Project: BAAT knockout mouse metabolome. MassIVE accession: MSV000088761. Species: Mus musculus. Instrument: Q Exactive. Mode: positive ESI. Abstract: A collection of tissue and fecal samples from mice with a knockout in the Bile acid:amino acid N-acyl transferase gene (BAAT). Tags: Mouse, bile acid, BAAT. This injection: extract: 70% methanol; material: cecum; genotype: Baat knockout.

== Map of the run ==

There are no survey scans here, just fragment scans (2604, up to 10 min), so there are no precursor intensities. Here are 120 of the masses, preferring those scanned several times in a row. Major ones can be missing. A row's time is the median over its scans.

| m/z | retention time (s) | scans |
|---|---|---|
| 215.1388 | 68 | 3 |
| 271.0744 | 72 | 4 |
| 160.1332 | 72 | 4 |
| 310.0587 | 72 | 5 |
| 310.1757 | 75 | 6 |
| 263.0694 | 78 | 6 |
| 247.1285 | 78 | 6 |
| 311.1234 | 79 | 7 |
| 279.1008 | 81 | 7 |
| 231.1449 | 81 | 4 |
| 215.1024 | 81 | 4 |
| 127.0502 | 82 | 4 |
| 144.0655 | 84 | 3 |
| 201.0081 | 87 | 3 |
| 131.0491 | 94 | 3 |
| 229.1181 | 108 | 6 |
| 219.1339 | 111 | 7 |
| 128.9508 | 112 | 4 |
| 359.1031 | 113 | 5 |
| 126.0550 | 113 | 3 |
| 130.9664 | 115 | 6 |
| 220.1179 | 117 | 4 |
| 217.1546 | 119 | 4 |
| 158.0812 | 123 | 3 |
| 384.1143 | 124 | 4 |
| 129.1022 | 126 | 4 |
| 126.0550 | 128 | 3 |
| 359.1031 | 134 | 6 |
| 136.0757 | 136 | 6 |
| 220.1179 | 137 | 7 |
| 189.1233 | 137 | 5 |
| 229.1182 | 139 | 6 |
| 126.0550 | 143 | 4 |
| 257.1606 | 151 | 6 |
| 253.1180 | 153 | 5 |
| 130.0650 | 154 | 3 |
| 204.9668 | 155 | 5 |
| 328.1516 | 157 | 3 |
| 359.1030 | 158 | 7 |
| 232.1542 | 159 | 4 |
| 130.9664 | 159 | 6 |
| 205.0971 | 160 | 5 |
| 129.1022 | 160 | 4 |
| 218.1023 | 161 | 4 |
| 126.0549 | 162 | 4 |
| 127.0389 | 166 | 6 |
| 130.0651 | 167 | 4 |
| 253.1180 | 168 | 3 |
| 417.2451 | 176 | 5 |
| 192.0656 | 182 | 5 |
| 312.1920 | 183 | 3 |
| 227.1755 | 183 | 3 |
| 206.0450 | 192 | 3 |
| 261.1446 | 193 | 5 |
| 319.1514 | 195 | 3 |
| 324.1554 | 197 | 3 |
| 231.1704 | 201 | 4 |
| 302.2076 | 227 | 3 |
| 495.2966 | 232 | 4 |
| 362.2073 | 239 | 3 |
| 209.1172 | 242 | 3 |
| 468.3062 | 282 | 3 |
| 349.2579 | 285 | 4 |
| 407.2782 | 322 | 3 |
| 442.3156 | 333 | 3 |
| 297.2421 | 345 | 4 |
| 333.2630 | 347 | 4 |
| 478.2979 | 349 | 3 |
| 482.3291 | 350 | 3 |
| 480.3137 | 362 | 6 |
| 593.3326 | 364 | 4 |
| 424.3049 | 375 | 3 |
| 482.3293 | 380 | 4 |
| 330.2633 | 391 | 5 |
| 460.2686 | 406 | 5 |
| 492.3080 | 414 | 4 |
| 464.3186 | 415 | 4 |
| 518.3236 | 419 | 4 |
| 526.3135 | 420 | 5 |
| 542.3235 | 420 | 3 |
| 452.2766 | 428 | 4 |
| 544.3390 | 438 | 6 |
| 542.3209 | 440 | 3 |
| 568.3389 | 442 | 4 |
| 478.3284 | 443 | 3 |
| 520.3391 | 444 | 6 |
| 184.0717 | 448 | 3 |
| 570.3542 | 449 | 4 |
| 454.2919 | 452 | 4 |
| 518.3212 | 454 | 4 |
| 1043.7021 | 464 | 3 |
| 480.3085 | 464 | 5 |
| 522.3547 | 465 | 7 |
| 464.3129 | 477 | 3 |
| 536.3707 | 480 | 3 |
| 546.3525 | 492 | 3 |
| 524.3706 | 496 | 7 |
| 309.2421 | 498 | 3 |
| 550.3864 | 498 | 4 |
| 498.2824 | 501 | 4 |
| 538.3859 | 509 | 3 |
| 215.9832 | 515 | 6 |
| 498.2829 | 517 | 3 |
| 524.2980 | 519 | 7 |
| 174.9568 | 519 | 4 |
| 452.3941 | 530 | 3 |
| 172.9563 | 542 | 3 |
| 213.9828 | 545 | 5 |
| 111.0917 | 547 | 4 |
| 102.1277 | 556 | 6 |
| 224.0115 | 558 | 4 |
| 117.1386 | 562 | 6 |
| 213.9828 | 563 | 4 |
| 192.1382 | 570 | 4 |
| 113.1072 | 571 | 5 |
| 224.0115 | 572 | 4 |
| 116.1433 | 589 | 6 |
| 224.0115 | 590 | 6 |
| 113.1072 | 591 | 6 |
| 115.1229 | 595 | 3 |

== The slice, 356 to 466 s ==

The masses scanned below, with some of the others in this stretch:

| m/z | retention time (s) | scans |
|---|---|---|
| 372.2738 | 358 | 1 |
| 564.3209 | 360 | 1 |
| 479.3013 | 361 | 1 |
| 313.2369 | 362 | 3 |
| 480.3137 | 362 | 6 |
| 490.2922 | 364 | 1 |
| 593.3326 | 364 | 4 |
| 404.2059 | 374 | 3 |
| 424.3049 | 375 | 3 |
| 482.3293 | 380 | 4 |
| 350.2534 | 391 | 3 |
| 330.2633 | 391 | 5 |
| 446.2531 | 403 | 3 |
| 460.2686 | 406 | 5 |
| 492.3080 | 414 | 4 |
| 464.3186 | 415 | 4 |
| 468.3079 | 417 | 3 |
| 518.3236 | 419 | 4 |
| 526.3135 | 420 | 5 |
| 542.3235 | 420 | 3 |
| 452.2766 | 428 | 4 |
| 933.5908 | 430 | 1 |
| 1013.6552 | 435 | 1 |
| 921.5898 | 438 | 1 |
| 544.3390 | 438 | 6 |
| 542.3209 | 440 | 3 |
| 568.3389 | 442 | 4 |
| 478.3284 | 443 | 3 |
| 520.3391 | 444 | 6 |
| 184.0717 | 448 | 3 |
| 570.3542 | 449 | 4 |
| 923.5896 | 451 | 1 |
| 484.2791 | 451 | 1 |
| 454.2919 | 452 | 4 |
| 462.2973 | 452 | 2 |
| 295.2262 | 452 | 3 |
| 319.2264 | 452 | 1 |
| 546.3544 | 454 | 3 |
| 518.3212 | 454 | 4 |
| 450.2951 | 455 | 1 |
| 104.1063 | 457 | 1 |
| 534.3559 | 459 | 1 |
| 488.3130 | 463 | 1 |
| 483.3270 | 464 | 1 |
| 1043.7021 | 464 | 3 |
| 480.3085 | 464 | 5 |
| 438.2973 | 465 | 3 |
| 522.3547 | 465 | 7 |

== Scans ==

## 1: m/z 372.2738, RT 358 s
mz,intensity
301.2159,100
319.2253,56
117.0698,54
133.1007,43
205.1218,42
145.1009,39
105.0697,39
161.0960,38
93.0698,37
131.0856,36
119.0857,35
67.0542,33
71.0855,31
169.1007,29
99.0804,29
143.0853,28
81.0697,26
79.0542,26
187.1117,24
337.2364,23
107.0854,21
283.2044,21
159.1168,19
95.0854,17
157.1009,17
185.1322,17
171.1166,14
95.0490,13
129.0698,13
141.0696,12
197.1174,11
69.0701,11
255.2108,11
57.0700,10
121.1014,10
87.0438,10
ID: [M+NH4]+ of C20H34O5; a weak lead is 13,14-dihydro-15-keto-PGF2alpha (LMFA03010027), CCCCCC(=O)CCC1C(O)CC(O)C1CC=CCCCC(=O)O or something close to it.
Ranked candidates for C20H34O5 [M+NH4]+: 13,14-dihydro-15-keto-PGF2alpha (LMFA03010027), CCCCCC(=O)CCC1C(O)CC(O)C1CC=CCCCC(=O)O, p=0.40; 6-beta-Prostaglandin I1, CCCCCC(O)C=CC1C(O)CC2OC(CCCCC(=O)O)CC21, p=0.20; other, p=0.40
Fragment ions: m/z 337.2364 C20H33O4+ (H2O + NH3 lost); m/z 319.2253 C20H31O3+ (2 H2O + NH3 lost); m/z 301.2159 C20H29O2+; m/z 283.2044 C20H27O+; m/z 255.2108 C19H27+; m/z 197.1174 C11H17O3+ (C9H21NO2 lost); m/z 187.1117 C13H15O+; m/z 185.1322 C14H17+; m/z 171.1166 C13H15+; m/z 169.1007 C13H13+; m/z 161.0960 C11H13O+; m/z 159.1168 C12H15+; m/z 157.1009 C12H13+; m/z 145.1009 C11H13+; m/z 143.0853 C11H11+; m/z 141.0696 C11H9+; m/z 133.1007 C10H13+; m/z 131.0856 C10H11+; m/z 129.0698 C10H9+; m/z 121.1014 C9H13+; m/z 119.0857 C9H11+; m/z 117.0698 C9H9+; m/z 107.0854 C8H11+; m/z 105.0697 C8H9+; m/z 99.0804 C6H11O+; m/z 95.0854 C7H11+; m/z 95.0490 C6H7O+; m/z 93.0698 C7H9+; m/z 87.0438 C4H7O2+; m/z 81.0697 C6H9+; m/z 79.0542 C6H7+; m/z 71.0855 C5H11+; m/z 69.0701 C5H9+; m/z 67.0542 C5H7+; m/z 57.0700 C4H9+

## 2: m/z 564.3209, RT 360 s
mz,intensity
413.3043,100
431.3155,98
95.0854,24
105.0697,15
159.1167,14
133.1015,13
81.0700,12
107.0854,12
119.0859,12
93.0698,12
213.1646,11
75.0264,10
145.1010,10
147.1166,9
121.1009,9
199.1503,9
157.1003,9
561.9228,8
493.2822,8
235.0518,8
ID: Likely formula C27H46O9S ([M+NH4]+, ion C27H50NO9S+).

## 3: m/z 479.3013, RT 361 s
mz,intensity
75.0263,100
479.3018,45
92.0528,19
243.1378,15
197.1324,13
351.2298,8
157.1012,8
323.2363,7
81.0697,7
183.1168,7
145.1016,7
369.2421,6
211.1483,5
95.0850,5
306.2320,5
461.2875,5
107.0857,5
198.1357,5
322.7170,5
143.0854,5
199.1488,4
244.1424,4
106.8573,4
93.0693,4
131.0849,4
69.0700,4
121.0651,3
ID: Likely formula C27H43NO4S ([M+H]+, ion C27H44NO4S+). Class: Steroids and steroid derivatives. What was isolated is the M+1 isotope of that ion.

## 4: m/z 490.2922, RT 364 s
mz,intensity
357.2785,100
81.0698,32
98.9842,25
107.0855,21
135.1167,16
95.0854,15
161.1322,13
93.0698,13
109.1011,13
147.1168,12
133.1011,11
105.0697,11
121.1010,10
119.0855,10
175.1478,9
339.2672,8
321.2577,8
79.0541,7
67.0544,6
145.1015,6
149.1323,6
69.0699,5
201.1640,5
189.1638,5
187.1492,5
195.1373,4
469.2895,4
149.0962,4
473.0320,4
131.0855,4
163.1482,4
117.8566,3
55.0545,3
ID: Tentative composition C24H45NO7P+.
Fragment ions: m/z 201.1640 C15H21+; m/z 195.1373 C12H19O2+; m/z 189.1638 C14H21+; m/z 175.1478 C13H19+; m/z 161.1322 C12H17+; m/z 149.1323 C11H17+; m/z 147.1168 C11H15+; m/z 145.1015 C11H13+; m/z 135.1167 C10H15+; m/z 133.1011 C10H13+; m/z 121.1010 C9H13+; m/z 119.0855 C9H11+; m/z 109.1011 C8H13+; m/z 107.0855 C8H11+; m/z 105.0697 C8H9+; m/z 98.9842 H4O4P+; m/z 95.0854 C7H11+; m/z 93.0698 C7H9+; m/z 81.0698 C6H9+; m/z 79.0541 C6H7+; m/z 69.0699 C5H9+; m/z 67.0544 C5H7+

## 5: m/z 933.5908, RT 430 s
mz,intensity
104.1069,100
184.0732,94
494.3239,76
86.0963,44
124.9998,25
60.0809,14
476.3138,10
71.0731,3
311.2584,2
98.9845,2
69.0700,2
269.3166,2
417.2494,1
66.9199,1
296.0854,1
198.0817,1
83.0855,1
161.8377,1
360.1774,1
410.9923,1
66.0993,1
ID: By mass alone: 104.1069 C5H14NO+, 86.0963 C5H12N+, 60.0809 C3H10N+. Often a marker: 104.1069 (choline); isomers are possible.

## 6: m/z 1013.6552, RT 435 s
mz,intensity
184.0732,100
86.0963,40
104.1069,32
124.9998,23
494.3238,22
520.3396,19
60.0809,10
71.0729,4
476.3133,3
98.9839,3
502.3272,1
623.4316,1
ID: Likely the lipid LPC 16:0 (C24H50NO7P, [2M+Na]+). Another ion of the same compound would help confirm this.
Fragment ions: m/z 104.1069 C5H14NO+; m/z 86.0963 C5H12N+; m/z 60.0809 C3H10N+

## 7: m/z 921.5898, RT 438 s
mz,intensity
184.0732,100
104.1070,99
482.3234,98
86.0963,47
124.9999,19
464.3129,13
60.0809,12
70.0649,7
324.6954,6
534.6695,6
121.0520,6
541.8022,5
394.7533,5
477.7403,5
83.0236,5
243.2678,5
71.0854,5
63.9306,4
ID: By mass alone: 104.1070 C5H14NO+, 86.0963 C5H12N+, 83.0236 C3H3N2O+, 71.0854 C5H11+, 70.0649 C4H8N+, 60.0809 C3H10N+. Often a marker: 104.1070 (choline); isomers are possible.

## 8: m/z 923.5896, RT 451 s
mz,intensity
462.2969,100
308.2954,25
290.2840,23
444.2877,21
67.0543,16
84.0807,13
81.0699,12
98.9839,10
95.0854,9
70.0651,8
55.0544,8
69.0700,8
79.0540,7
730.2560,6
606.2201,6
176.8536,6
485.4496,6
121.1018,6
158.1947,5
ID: A weak lead: LPE O-18:3, C23H44NO6P, [2M+H]+. Another ion of the same compound would help confirm this.
Fragment ions: m/z 462.2969 C23H45NO6P+; m/z 308.2954 C20H38NO+; m/z 290.2840 C20H36N+; m/z 121.1018 C9H13+; m/z 98.9839 H4O4P+; m/z 95.0854 C7H11+; m/z 84.0807 C5H10N+; m/z 81.0699 C6H9+; m/z 79.0540 C6H7+; m/z 70.0651 C4H8N+; m/z 69.0700 C5H9+; m/z 67.0543 C5H7+; m/z 55.0544 C4H7+

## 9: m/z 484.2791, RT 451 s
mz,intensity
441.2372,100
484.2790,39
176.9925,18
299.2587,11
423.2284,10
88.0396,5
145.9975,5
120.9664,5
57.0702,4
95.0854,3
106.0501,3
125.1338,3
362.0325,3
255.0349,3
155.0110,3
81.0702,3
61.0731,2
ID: Appears at about the same time as scan 8, and together they fit one molecule, C23H44NO6P, as [2M+H]+ there and [M+Na]+ here. A weak lead: LPE O-18:3, C23H44NO6P, [M+Na]+.
Fragment ions: m/z 484.2790 C23H44NNaO6P+ (precursor); m/z 441.2372 C21H39NaO6P+ (C2H5N lost); m/z 423.2284 C21H37NaO5P+ (C2H7NO lost); m/z 299.2587 C18H35O3+ (C5H9NNaO3P lost); m/z 176.9925 C3H7NaO5P+; m/z 145.9975 C2H6NNaO3P+; m/z 88.0396 C3H6NO2+; m/z 57.0702 C4H9+

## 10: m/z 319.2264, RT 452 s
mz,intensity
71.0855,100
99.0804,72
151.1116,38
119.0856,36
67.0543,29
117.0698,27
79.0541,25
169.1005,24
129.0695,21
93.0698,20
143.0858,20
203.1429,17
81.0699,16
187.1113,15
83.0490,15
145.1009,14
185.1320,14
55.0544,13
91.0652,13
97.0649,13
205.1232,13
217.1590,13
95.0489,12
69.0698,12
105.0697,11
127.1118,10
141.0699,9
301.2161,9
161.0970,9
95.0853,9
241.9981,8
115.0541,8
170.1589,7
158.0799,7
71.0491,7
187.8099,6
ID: Ion formula C20H31O3+; adduct and structure open.
Fragment ions: m/z 301.2161 C20H29O2+ (H2O lost); m/z 217.1590 C15H21O+ (C5H10O2 lost); m/z 203.1429 C14H19O+ (C6H12O2 lost); m/z 187.1113 C13H15O+ (C7H16O2 lost); m/z 185.1320 C14H17+ (C6H14O3 lost); m/z 169.1005 C13H13+; m/z 151.1116 C10H15O+ (C10H16O2 lost); m/z 145.1009 C11H13+ (C9H18O3 lost); m/z 143.0858 C11H11+ (C9H20O3 lost); m/z 141.0699 C11H9+; m/z 129.0695 C10H9+ (C10H22O3 lost); m/z 127.1118 C8H15O+ (C12H16O2 lost); m/z 119.0856 C9H11+; m/z 117.0698 C9H9+; m/z 115.0541 C9H7+; m/z 105.0697 C8H9+; m/z 99.0804 C6H11O+; m/z 97.0649 C6H9O+; m/z 95.0853 C7H11+; m/z 95.0489 C6H7O+; m/z 93.0698 C7H9+; m/z 83.0490 C5H7O+; m/z 81.0699 C6H9+; m/z 79.0541 C6H7+; m/z 71.0855 C5H11+; m/z 71.0491 C4H7O+; m/z 69.0698 C5H9+; m/z 67.0543 C5H7+; m/z 55.0544 C4H7+

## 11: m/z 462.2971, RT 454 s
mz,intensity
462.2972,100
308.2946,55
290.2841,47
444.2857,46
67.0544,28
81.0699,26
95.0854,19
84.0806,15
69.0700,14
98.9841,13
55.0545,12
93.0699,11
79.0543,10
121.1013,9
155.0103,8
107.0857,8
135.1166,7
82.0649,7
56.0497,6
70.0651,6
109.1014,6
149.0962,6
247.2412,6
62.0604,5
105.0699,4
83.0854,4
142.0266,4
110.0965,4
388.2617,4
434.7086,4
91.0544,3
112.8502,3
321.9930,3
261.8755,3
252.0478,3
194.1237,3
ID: Elutes with scan 8, and the two masses fit one molecule, C23H44NO6P, as [2M+H]+ there and [M+H]+ here. So this ion is probably C23H45NO6P+.
Fragment ions: m/z 462.2972 C23H45NO6P+ (precursor); m/z 444.2857 C23H43NO5P+ (H2O lost); m/z 388.2617 C20H39NO4P+ (C3H6O2 lost); m/z 308.2946 C20H38NO+ (C3H7O5P lost); m/z 290.2841 C20H36N+ (C3H9O6P lost); m/z 247.2412 C18H31+; m/z 155.0103 C3H8O5P+; m/z 149.0962 C10H13O+; m/z 142.0266 C2H9NO4P+; m/z 135.1166 C10H15+; m/z 121.1013 C9H13+; m/z 110.0965 C7H12N+; m/z 109.1014 C8H13+; m/z 107.0857 C8H11+; m/z 105.0699 C8H9+; m/z 98.9841 H4O4P+; m/z 95.0854 C7H11+; m/z 93.0699 C7H9+; m/z 91.0544 C7H7+; m/z 84.0806 C5H10N+; m/z 83.0854 C6H11+; m/z 82.0649 C5H8N+; m/z 81.0699 C6H9+; m/z 79.0543 C6H7+; m/z 70.0651 C4H8N+; m/z 69.0700 C5H9+; m/z 67.0544 C5H7+; m/z 62.0604 C2H8NO+; m/z 56.0497 C3H6N+; m/z 55.0545 C4H7+

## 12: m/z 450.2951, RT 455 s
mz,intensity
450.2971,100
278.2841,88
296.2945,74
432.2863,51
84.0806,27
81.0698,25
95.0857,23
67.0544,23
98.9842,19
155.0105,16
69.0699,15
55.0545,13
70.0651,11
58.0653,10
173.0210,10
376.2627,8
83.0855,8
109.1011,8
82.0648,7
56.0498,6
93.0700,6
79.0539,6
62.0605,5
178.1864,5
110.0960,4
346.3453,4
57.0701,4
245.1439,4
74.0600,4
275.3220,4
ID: Ion formula C22H45NO6P+; adduct and structure open. Class: Glycerophospholipids.
Fragment ions: m/z 450.2971 C22H45NO6P+ (precursor); m/z 432.2863 C22H43NO5P+ (H2O lost); m/z 296.2945 C19H38NO+ (C3H7O5P lost); m/z 278.2841 C19H36N+ (C3H9O6P lost); m/z 173.0210 C3H10O6P+; m/z 155.0105 C3H8O5P+; m/z 110.0960 C7H12N+; m/z 109.1011 C8H13+; m/z 98.9842 H4O4P+; m/z 95.0857 C7H11+; m/z 93.0700 C7H9+; m/z 84.0806 C5H10N+; m/z 83.0855 C6H11+; m/z 82.0648 C5H8N+; m/z 81.0698 C6H9+; m/z 79.0539 C6H7+; m/z 74.0600 C3H8NO+; m/z 70.0651 C4H8N+; m/z 69.0699 C5H9+; m/z 67.0544 C5H7+; m/z 62.0605 C2H8NO+; m/z 58.0653 C3H8N+; m/z 57.0701 C4H9+; m/z 56.0498 C3H6N+; m/z 55.0545 C4H7+

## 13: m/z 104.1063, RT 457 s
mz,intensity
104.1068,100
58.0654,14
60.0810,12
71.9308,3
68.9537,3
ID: Ion formula C5H14NO+; adduct and structure open.
Fragment ions: m/z 104.1068 C5H14NO+ (precursor); m/z 60.0810 C3H10N+ (C2H4O lost); m/z 58.0654 C3H8N+ (C2H6O lost)

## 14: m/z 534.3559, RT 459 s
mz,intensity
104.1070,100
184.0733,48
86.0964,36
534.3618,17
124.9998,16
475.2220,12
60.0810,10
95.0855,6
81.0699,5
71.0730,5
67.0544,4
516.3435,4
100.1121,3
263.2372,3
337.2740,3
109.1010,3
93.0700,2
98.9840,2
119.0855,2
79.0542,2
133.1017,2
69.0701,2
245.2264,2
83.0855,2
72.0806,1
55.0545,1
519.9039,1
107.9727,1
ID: LPC 19:2, C27H52NO7P, [M+H]+; lysophosphatidylcholine by its class-specific fragments.
Fragment ions: m/z 184.0733 C5H15NO4P+; m/z 124.9998 C2H6O4P+; m/z 104.1070 C5H14NO+; m/z 95.0855 C7H11+; m/z 86.0964 C5H12N+; m/z 81.0699 C6H9+; m/z 67.0544 C5H7+; m/z 60.0810 C3H10N+

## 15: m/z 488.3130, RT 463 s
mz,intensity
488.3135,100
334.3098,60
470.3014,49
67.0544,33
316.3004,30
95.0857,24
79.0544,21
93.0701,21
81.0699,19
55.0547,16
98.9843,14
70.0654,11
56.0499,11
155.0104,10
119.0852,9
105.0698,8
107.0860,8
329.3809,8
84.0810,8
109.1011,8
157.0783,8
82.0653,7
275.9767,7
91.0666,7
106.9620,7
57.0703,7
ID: Likely formula C25H46NO6P ([M+H]+, ion C25H47NO6P+).
Ranked candidates for C25H46NO6P [M+H]+: CCCCCC=CCC=CCC=CCC=CCCCCNCCOP(=O)(O)OCC(O)CO (in silico), p=0.14; CCCCCC=CCC=CCCCCCCCCC#COCC(O)COP(=O)(O)OCCN, p=0.06; other, p=0.80
Fragment ions: m/z 488.3135 C25H47NO6P+ (precursor); m/z 470.3014 C25H45NO5P+ (H2O lost); m/z 334.3098 C22H40NO+ (C3H7O5P lost); m/z 316.3004 C22H38N+ (C3H9O6P lost); m/z 155.0104 C3H8O5P+; m/z 119.0852 C9H11+; m/z 109.1011 C8H13+; m/z 107.0860 C8H11+; m/z 105.0698 C8H9+; m/z 98.9843 H4O4P+; m/z 95.0857 C7H11+; m/z 93.0701 C7H9+; m/z 84.0810 C5H10N+; m/z 82.0653 C5H8N+; m/z 81.0699 C6H9+; m/z 79.0544 C6H7+; m/z 70.0654 C4H8N+; m/z 67.0544 C5H7+; m/z 57.0703 C4H9+; m/z 56.0499 C3H6N+; m/z 55.0547 C4H7+

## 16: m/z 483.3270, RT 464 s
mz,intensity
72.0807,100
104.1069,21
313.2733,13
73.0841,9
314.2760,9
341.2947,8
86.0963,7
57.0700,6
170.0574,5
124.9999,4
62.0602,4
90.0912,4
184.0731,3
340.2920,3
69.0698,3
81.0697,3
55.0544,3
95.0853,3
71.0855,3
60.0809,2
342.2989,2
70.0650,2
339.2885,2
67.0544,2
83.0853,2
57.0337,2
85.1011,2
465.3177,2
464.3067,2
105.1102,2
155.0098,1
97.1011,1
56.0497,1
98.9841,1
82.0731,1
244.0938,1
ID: By mass alone: 104.1069 C5H14NO+, 86.0963 C5H12N+, 72.0807 C4H10N+, 57.0700 C4H9+. Often a marker: 104.1069 (choline); isomers are possible.

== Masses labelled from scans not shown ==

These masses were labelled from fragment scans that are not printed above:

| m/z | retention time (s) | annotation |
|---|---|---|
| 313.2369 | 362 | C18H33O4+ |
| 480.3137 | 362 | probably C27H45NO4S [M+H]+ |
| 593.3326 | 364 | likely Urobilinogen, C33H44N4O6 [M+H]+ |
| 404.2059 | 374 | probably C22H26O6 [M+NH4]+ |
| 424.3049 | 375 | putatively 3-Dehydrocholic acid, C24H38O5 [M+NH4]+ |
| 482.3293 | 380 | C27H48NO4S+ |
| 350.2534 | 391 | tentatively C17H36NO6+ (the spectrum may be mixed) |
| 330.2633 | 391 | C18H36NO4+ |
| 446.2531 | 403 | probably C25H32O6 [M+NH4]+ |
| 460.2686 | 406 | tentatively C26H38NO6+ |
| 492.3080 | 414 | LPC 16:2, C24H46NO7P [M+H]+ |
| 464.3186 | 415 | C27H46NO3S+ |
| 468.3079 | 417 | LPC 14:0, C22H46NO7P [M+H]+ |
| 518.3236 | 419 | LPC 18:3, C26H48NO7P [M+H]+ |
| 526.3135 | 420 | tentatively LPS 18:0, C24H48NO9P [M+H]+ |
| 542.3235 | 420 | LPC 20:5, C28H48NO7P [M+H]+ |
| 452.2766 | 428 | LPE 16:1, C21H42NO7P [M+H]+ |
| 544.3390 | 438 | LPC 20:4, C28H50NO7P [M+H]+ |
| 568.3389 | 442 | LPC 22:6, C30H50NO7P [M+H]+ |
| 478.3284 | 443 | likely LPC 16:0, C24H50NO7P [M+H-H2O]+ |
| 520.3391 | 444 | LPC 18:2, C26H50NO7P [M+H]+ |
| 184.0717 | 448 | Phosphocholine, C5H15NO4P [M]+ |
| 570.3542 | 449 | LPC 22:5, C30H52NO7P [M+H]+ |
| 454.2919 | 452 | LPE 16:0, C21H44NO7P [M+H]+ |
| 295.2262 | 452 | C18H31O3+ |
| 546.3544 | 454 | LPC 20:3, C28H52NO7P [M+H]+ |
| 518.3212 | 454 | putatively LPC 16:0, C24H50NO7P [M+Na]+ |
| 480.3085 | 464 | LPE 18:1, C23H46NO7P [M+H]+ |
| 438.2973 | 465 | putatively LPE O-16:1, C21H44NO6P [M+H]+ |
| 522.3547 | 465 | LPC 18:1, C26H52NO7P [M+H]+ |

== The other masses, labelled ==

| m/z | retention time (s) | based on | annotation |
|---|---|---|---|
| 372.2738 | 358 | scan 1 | tentatively 13,14-dihydro-15-keto-PGF2alpha (LMFA03010027) or an isomer, C20H34O5 [M+NH4]+ |
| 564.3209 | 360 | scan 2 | probably C27H46O9S [M+NH4]+ |
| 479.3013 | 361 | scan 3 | perhaps an isotope peak of C27H44NO4S+ |
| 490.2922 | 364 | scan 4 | tentatively C24H45NO7P+ |
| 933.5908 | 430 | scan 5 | not assigned |
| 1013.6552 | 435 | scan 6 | likely LPC 16:0, C24H50NO7P [2M+Na]+ |
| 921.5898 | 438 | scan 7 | not assigned |
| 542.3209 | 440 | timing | probably [M+Na]+ of the molecule that gives 520.3391 (LPC 18:2) |
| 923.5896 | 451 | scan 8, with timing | probably [2M+H]+ of the molecule that gives 484.2791 (tentatively LPE O-18:3) |
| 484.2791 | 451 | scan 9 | tentatively LPE O-18:3, C23H44NO6P [M+Na]+ |
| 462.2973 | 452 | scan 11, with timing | probably [M+H]+ of the molecule that gives 484.2791 (tentatively LPE O-18:3) |
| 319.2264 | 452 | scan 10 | C20H31O3+ |
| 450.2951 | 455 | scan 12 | C22H45NO6P+ |
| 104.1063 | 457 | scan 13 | C5H14NO+ |
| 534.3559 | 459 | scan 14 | LPC 19:2, C27H52NO7P [M+H]+ |
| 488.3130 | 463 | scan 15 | probably C25H46NO6P [M+H]+ |
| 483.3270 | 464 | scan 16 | not assigned |
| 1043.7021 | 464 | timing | probably [2M+H]+ of the molecule that gives 522.3547 (LPC 18:1) |

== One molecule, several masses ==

- At 444 s, 2 masses probably come from one molecule, LPC 18:2 (C26H50NO7P): 520.3391 [M+H]+ and 542.3209 [M+Na]+.
- At 451 s, 3 masses probably come from one molecule, tentatively LPE O-18:3 (C23H44NO6P): 484.2791 [M+Na]+, 462.2973 [M+H]+ and 923.5896 [2M+H]+.
- At 465 s, 2 masses probably come from one molecule, LPC 18:1 (C26H52NO7P): 522.3547 [M+H]+ and 1043.7021 [2M+H]+.